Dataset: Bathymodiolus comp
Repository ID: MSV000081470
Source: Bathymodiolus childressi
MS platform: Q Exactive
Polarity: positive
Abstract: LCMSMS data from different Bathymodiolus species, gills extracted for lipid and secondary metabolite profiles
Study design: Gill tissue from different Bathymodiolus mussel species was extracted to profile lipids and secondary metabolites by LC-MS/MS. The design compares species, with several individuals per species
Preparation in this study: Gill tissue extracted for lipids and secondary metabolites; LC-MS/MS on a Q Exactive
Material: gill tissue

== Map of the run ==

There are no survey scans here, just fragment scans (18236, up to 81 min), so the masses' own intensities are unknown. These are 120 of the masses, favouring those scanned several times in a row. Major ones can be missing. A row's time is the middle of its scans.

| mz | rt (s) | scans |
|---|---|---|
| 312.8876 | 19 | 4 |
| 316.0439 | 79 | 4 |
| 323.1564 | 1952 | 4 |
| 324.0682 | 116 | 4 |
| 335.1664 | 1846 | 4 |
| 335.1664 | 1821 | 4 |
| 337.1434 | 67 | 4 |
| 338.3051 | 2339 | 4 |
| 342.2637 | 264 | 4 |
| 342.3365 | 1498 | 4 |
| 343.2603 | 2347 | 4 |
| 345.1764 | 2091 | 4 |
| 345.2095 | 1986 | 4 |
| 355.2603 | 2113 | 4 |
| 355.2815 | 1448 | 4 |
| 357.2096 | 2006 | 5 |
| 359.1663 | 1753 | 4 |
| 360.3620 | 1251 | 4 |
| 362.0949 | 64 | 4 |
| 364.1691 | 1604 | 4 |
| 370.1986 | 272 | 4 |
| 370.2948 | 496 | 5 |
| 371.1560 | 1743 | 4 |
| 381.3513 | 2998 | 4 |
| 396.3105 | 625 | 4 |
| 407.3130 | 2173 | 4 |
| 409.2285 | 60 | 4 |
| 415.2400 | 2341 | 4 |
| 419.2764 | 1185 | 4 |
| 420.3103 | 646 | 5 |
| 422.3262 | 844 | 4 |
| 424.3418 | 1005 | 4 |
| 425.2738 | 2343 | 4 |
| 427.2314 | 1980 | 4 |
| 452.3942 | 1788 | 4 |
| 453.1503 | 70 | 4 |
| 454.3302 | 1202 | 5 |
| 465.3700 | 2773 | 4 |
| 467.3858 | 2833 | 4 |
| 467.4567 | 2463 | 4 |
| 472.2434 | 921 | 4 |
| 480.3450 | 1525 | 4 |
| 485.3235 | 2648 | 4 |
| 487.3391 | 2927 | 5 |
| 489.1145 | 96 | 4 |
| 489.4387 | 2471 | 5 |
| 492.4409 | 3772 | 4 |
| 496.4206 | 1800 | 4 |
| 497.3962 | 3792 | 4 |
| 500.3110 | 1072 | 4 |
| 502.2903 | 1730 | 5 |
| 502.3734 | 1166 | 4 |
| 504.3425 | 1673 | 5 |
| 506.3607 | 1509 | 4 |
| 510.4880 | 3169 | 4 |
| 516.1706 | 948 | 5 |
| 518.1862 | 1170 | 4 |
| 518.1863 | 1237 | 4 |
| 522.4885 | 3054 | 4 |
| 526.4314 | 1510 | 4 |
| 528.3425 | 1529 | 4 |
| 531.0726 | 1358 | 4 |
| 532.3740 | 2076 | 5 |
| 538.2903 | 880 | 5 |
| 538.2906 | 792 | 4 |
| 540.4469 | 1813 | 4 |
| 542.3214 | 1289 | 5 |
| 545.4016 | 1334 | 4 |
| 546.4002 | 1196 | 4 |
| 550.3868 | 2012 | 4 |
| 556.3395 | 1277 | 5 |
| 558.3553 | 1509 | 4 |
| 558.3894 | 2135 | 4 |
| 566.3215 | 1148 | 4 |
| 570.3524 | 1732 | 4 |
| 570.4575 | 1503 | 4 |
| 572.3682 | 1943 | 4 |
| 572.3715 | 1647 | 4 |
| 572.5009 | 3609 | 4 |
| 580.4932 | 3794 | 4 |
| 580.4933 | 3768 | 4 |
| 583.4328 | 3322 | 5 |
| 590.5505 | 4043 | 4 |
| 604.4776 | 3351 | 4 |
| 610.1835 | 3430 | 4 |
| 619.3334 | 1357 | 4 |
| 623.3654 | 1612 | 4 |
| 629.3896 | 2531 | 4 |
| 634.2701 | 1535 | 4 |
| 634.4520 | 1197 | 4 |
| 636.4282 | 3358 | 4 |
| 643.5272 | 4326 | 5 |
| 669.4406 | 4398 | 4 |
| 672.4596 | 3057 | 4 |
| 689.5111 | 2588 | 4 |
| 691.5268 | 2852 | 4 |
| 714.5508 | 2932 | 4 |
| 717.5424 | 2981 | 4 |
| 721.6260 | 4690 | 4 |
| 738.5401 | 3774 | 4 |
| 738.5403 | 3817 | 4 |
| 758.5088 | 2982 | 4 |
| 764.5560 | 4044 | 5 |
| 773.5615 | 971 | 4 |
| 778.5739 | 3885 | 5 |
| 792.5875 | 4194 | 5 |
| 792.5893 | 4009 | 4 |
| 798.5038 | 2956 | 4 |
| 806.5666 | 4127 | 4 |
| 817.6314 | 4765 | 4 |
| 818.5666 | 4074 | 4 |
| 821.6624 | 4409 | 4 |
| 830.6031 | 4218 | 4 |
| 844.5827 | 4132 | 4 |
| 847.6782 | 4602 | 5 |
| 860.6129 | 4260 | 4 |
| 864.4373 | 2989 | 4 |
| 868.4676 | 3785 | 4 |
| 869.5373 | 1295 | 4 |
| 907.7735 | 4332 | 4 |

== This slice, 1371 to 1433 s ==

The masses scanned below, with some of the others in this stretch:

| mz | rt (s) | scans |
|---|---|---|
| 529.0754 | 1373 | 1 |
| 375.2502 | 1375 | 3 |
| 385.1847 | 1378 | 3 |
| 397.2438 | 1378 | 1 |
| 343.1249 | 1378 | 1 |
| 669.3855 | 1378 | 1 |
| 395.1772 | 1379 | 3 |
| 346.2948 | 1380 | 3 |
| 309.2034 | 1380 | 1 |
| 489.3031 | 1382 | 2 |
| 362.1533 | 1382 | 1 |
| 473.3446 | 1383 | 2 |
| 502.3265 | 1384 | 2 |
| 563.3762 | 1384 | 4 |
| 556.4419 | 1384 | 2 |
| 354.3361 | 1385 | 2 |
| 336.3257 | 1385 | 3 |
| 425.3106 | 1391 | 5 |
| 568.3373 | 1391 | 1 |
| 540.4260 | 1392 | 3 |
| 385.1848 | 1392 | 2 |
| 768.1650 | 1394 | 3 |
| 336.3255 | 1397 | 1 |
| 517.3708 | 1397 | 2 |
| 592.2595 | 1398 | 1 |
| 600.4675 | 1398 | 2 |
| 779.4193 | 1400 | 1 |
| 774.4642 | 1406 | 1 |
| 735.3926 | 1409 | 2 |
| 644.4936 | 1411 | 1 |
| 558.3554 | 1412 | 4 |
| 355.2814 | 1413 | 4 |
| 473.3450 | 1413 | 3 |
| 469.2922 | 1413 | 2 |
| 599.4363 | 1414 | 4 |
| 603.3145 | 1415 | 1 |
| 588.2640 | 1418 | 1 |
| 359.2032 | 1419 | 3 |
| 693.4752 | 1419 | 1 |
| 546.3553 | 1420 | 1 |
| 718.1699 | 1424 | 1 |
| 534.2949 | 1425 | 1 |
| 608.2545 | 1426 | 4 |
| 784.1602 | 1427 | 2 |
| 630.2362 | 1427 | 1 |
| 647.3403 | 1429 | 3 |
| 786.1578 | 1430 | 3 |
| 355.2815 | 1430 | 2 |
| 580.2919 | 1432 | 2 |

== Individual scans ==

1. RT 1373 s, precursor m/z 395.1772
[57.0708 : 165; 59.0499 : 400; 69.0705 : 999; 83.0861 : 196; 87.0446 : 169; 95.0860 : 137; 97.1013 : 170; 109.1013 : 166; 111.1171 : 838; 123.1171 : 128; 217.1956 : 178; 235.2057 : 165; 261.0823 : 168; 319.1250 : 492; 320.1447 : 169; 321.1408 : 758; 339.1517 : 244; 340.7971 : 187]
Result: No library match. Candidate ion formulas, none certain: C25H28ClO2+ 0.22. Small ions: 111.1171 C8H15+, 97.1013 C7H13+, 87.0446 C4H7O2+, 83.0861 C6H11+, 69.0705 C5H9+.

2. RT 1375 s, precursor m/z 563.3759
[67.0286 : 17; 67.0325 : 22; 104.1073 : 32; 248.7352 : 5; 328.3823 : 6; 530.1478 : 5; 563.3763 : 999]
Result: Composition C27H56NaO10+; not identified further. This ion alone may not settle the call.

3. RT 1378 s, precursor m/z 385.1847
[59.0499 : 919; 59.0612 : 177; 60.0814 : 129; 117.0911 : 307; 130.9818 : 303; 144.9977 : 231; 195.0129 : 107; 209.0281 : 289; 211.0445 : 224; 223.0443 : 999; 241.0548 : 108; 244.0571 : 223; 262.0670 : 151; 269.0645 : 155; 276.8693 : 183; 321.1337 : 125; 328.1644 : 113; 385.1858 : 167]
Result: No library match. Formula: undetermined. Small ions: 117.0911 C6H13O2+, 60.0814 C3H10N+.

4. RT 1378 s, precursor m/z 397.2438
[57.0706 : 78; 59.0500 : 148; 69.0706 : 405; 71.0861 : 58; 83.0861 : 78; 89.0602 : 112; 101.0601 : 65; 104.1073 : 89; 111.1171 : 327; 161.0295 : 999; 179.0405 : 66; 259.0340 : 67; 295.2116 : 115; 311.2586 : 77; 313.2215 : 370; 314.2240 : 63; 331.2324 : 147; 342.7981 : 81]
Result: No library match. Formula: undetermined. Small ions: 111.1171 C8H15+, 104.1073 C5H14NO+, 89.0602 C4H9O2+, 83.0861 C6H11+, 69.0706 C5H9+.

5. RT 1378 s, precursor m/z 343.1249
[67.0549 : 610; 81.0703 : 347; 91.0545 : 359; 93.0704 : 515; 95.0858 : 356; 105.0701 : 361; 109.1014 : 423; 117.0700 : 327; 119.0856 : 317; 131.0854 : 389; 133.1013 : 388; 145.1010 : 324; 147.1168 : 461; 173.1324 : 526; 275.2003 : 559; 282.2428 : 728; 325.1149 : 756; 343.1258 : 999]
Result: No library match. Formula: undetermined. Neutral losses: H2O to 325.1149. Small ions: 147.1168 C11H15+, 131.0854 C10H11+, 109.1014 C8H13+, 93.0704 C7H9+, 67.0549 C5H7+.

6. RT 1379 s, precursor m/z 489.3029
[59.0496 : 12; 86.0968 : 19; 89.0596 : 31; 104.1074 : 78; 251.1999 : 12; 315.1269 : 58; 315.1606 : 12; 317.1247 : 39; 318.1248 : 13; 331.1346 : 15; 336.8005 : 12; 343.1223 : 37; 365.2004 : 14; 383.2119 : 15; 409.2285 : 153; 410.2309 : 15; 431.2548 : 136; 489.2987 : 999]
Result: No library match. Formula: undetermined. Small ions: 104.1074 C5H14NO+, 89.0596 C4H9O2+, 86.0968 C5H12N+, 59.0496 C3H7O+.

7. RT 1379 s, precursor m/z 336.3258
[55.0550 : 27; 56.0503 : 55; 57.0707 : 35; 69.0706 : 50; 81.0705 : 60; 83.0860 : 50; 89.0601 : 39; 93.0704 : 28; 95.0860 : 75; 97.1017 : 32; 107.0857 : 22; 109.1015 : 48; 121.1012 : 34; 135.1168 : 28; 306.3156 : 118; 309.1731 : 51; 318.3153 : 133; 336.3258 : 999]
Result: Peaks explained: 306.3156 C21H40N+, 95.0860 C7H11+, 83.0860 C6H11+, 81.0705 C6H9+, 69.0706 C5H9+, 56.0503 C3H6N+. Composition C22H42NO+; not identified further.

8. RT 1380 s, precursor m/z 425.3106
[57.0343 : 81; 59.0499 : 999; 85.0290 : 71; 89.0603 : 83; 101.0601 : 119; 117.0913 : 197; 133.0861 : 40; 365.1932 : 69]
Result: Peaks explained: 117.0913 C6H13O2+, 101.0601 C5H9O2+, 59.0499 C3H7O+. Likely PPG (7), CC(O)COC(C)COC(C)COC(C)COC(C)COC(C)COC(C)CO (C21H44O8, [M+H]+). Likely class: Organooxygen compounds.
Ranked candidates for C21H44O8 [M+H]+: PPG (7), CC(O)COC(C)COC(C)COC(C)COC(C)COC(C)COC(C)CO, p=71%; none of these, p=29%

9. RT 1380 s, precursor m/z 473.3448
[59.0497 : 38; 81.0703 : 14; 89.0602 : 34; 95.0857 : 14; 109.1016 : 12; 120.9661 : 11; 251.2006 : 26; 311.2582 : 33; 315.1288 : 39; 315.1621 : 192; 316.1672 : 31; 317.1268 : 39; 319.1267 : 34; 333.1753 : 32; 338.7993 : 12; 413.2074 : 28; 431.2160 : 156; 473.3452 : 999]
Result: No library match. Formula: undetermined. Small ions: 109.1016 C8H13+, 95.0857 C7H11+, 89.0602 C4H9O2+, 81.0703 C6H9+, 59.0497 C3H7O+.

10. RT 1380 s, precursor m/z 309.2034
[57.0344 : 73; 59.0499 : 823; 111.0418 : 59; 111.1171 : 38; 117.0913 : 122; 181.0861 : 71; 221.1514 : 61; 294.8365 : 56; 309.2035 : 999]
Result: [M+Na]+ of C16H30O4; best candidate, uncertain: 2,2,4-Trimethyl-1,3-pentadienol diisobutyrate, CC(C)C(=O)OCC(C)(C)C(OC(=O)C(C)C)C(C)C.
Ranked candidates for C16H30O4 [M+Na]+: 2,2,4-Trimethyl-1,3-pentadienol diisobutyrate, CC(C)C(=O)OCC(C)(C)C(OC(=O)C(C)C)C(C)C, p=52%; none of these, p=48%

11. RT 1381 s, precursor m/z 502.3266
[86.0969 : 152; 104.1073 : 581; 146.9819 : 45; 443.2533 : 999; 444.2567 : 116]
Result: Ion C24H50NNaO6P+, likely [M+Na]+ of C24H50NO6P; structure open. Likely class: Glycerophospholipids.

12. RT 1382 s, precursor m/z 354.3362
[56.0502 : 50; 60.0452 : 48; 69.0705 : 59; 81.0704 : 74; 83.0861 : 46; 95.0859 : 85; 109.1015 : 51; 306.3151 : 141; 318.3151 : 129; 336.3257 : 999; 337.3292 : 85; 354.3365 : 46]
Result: Assigned product ions: 95.0859 C7H11+, 81.0704 C6H9+. Composition C22H44NO2+; not identified further.

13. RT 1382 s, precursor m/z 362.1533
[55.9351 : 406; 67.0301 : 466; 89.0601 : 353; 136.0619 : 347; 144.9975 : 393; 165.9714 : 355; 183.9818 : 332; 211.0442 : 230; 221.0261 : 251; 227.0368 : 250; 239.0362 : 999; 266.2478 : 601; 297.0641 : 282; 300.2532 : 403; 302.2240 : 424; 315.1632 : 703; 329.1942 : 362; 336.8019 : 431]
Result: Probably not a sample metabolite as such: iron adduct ion, FeC17H28N3O2+.

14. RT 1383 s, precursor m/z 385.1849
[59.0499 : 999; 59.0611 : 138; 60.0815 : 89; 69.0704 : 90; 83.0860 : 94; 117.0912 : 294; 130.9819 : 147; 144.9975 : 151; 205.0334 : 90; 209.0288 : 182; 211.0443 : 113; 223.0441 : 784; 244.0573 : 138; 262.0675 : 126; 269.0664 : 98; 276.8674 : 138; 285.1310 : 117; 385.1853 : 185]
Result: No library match. Formula: undetermined. Small ions: 117.0912 C6H13O2+, 83.0860 C6H11+, 69.0704 C5H9+, 60.0815 C3H10N+, 59.0611 C2H7N2+.

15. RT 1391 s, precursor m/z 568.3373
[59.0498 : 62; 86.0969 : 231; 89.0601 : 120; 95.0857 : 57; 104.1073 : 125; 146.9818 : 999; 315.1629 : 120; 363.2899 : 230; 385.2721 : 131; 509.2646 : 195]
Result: Fragments: 509.2646 C25H43NaO7P+, 363.2899 C23H39O3+, 146.9818 C2H5NaO4P+, 86.0969 C5H12N+. Likely the lipid LPC 20:3 (C28H52NO7P, [M+Na]+).

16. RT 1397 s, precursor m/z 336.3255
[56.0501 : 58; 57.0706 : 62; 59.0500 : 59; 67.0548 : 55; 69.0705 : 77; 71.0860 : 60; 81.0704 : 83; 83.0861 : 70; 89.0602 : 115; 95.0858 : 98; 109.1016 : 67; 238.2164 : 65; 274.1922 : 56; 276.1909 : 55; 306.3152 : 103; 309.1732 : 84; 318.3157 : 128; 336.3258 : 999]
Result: Tentatively the lipid SPB 22:2;O2 (C22H43NO2, [M+H-H2O]+).

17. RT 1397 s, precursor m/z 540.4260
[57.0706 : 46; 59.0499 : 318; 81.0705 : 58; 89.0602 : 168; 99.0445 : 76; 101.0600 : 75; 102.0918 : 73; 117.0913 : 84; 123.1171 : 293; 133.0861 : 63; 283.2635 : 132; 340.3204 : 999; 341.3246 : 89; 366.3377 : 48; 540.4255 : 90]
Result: Composition C31H58NO6+; not identified further.

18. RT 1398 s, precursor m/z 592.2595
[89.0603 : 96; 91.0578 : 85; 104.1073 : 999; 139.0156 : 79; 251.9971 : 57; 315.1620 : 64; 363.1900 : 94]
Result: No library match. Formula: undetermined. Small ions: 104.1073 C5H14NO+, 89.0603 C4H9O2+.

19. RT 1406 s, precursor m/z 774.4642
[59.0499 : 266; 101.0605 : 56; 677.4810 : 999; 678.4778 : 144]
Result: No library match. Formula: undetermined. Small ions: 101.0605 C5H9O2+, 59.0499 C3H7O+.

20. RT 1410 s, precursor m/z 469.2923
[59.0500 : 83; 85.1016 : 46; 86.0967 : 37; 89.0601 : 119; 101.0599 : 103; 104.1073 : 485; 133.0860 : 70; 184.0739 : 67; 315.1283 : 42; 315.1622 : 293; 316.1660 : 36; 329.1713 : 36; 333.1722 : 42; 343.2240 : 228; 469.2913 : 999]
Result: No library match. Formula: undetermined. Small ions: 133.0860 C6H13O3+, 104.1073 C5H14NO+, 101.0599 C5H9O2+, 89.0601 C4H9O2+, 85.1016 C6H13+.

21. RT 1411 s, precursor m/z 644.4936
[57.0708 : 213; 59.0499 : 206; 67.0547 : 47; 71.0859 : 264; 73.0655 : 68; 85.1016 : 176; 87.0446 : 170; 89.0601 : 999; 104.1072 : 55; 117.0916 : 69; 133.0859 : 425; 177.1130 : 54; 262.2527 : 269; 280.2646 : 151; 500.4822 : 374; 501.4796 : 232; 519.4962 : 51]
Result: Composition C32H70NO11+; not identified further. Likely class: Organooxygen compounds.

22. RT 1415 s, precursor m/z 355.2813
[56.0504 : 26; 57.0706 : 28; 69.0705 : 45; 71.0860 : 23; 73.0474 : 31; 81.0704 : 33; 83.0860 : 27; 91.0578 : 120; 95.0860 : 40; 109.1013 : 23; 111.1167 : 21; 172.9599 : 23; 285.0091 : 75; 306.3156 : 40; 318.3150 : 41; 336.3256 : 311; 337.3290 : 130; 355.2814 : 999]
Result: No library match. Formula: undetermined. Small ions: 95.0860 C7H11+, 83.0860 C6H11+, 81.0704 C6H9+, 69.0705 C5H9+, 57.0706 C4H9+.

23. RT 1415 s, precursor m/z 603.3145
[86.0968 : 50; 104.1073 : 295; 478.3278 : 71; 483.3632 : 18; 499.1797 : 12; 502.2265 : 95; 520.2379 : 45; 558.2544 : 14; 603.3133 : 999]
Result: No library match. Formula: undetermined. Small ions: 104.1073 C5H14NO+, 86.0968 C5H12N+.

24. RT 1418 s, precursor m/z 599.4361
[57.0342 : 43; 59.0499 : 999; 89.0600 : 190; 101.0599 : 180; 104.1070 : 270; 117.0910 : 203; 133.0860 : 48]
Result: [M+H]+ of C30H62O11; a weak lead is CC(O)COC(C)COC(C)COC(C)COC(C)COCC(C)OCC(C)OCC(C)OCC(C)OCC(C)O or something close to it. Likely class: Organooxygen compounds.

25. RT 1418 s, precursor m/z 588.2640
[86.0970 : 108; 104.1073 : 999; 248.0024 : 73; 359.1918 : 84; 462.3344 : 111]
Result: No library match. Formula: undetermined. Small ions: 104.1073 C5H14NO+, 86.0970 C5H12N+.

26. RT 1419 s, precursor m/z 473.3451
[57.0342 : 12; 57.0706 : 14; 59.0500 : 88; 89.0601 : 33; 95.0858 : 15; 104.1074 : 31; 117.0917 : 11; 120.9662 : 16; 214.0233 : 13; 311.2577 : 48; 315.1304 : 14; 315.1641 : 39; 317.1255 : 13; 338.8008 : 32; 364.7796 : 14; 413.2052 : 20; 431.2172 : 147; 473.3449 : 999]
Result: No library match. Formula: undetermined. Small ions: 117.0917 C6H13O2+, 104.1074 C5H14NO+, 95.0858 C7H11+, 89.0601 C4H9O2+.

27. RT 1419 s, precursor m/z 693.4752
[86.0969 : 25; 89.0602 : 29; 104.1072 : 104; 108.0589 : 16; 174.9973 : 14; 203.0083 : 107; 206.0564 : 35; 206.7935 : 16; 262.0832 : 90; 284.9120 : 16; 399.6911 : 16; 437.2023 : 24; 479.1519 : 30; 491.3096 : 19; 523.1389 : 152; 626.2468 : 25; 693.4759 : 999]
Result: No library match. Formula: undetermined. Small ions: 104.1072 C5H14NO+, 89.0602 C4H9O2+, 86.0969 C5H12N+.

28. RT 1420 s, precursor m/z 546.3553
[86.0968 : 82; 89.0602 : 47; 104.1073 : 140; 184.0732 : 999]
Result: LPC 20:3, C28H52NO7P, [M+H]+; lysophosphatidylcholine by its class-specific fragments.

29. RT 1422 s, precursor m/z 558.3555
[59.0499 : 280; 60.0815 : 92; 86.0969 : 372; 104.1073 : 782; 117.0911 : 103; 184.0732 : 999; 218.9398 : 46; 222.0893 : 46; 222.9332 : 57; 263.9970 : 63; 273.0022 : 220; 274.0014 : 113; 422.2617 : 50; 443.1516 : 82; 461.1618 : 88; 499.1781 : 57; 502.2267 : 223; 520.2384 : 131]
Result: Assigned product ions: 184.0732 C5H15NO4P+, 104.1073 C5H14NO+. Level 3: LPC 21:4 | C29H52NO7P | [M+H]+. The chain is known only by its carbons and double bonds.

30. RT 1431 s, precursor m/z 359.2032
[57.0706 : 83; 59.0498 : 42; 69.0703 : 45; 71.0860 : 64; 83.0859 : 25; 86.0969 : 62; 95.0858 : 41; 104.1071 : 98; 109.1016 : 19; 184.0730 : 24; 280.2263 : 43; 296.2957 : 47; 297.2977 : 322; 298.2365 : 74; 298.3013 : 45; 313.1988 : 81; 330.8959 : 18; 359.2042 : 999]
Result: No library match. Formula: undetermined. Neutral losses: CH2O2 to 313.1988. Small ions: 104.1071 C5H14NO+, 86.0969 C5H12N+, 71.0860 C5H11+, 69.0703 C5H9+, 57.0706 C4H9+.

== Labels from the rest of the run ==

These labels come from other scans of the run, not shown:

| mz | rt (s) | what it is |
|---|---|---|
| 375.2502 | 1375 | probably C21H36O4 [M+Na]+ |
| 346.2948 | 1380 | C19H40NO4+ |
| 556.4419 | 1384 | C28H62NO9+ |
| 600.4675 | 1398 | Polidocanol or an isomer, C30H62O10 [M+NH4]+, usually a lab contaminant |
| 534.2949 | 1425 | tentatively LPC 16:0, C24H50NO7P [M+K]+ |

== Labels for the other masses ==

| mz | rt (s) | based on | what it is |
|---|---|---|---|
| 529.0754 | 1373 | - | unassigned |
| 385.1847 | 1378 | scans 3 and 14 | unassigned |
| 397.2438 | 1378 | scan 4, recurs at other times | unassigned (perhaps background, or a peak's tail) |
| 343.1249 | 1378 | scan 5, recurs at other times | unassigned (perhaps background, or a peak's tail) |
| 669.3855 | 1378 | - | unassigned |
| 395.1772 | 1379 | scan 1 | unassigned |
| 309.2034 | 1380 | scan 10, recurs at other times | tentatively 2,2,4-Trimethyl-1,3-pentadienol diisobutyrate, C16H30O4 [M+Na]+, usually a lab contaminant (perhaps background, or a peak's tail) |
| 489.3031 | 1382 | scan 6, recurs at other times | unassigned (perhaps background, or a peak's tail) |
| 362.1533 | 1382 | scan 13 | probably an iron adduct ion |
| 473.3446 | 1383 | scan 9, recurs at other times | unassigned (perhaps background, or a peak's tail) |
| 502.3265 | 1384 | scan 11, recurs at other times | probably C24H50NO6P [M+Na]+ (perhaps background, or a peak's tail) |
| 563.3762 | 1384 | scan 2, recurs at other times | probably C27H56NaO10+ (perhaps background, or a peak's tail) |
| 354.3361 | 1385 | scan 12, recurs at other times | probably C22H44NO2+ (perhaps background, or a peak's tail) |
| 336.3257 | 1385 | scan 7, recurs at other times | C22H42NO+ (perhaps background, or a peak's tail) |
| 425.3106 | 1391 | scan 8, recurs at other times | likely PPG (7), C21H44O8 [M+H]+, usually a lab contaminant (perhaps background, or a peak's tail) |
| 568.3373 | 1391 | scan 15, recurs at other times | likely LPC 20:3, C28H52NO7P [M+Na]+ (perhaps background, or a peak's tail) |
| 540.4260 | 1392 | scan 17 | probably C31H58NO6+ |
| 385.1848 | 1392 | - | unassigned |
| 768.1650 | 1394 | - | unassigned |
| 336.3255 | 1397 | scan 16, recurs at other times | tentatively SPB 22:2;O2, C22H43NO2 [M+H-H2O]+ (perhaps background, or a peak's tail) |
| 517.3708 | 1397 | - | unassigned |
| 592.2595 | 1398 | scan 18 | unassigned |
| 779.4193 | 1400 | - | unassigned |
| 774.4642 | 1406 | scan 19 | unassigned |
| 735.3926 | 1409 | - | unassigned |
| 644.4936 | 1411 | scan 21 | C32H70NO11+ |
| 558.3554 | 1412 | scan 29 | LPC 21:4, C29H52NO7P [M+H]+ |
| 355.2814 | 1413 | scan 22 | unassigned |
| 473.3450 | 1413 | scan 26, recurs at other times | unassigned (perhaps background, or a peak's tail) |
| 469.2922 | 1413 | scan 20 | unassigned |
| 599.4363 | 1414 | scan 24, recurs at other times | tentatively CC(O)COC(C)COC(C)COC(C)COC(C)COCC(C)OCC(C)OCC(C)OCC(C)OCC(C)O or an isomer, C30H62O11 [M+H]+, usually a lab contaminant (perhaps background, or a peak's tail) |
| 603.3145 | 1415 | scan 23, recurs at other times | unassigned (perhaps background, or a peak's tail) |
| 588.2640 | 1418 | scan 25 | unassigned |
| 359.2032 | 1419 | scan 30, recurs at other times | unassigned (perhaps background, or a peak's tail) |
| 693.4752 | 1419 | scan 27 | unassigned |
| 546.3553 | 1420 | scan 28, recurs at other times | LPC 20:3, C28H52NO7P [M+H]+ (perhaps background, or a peak's tail) |
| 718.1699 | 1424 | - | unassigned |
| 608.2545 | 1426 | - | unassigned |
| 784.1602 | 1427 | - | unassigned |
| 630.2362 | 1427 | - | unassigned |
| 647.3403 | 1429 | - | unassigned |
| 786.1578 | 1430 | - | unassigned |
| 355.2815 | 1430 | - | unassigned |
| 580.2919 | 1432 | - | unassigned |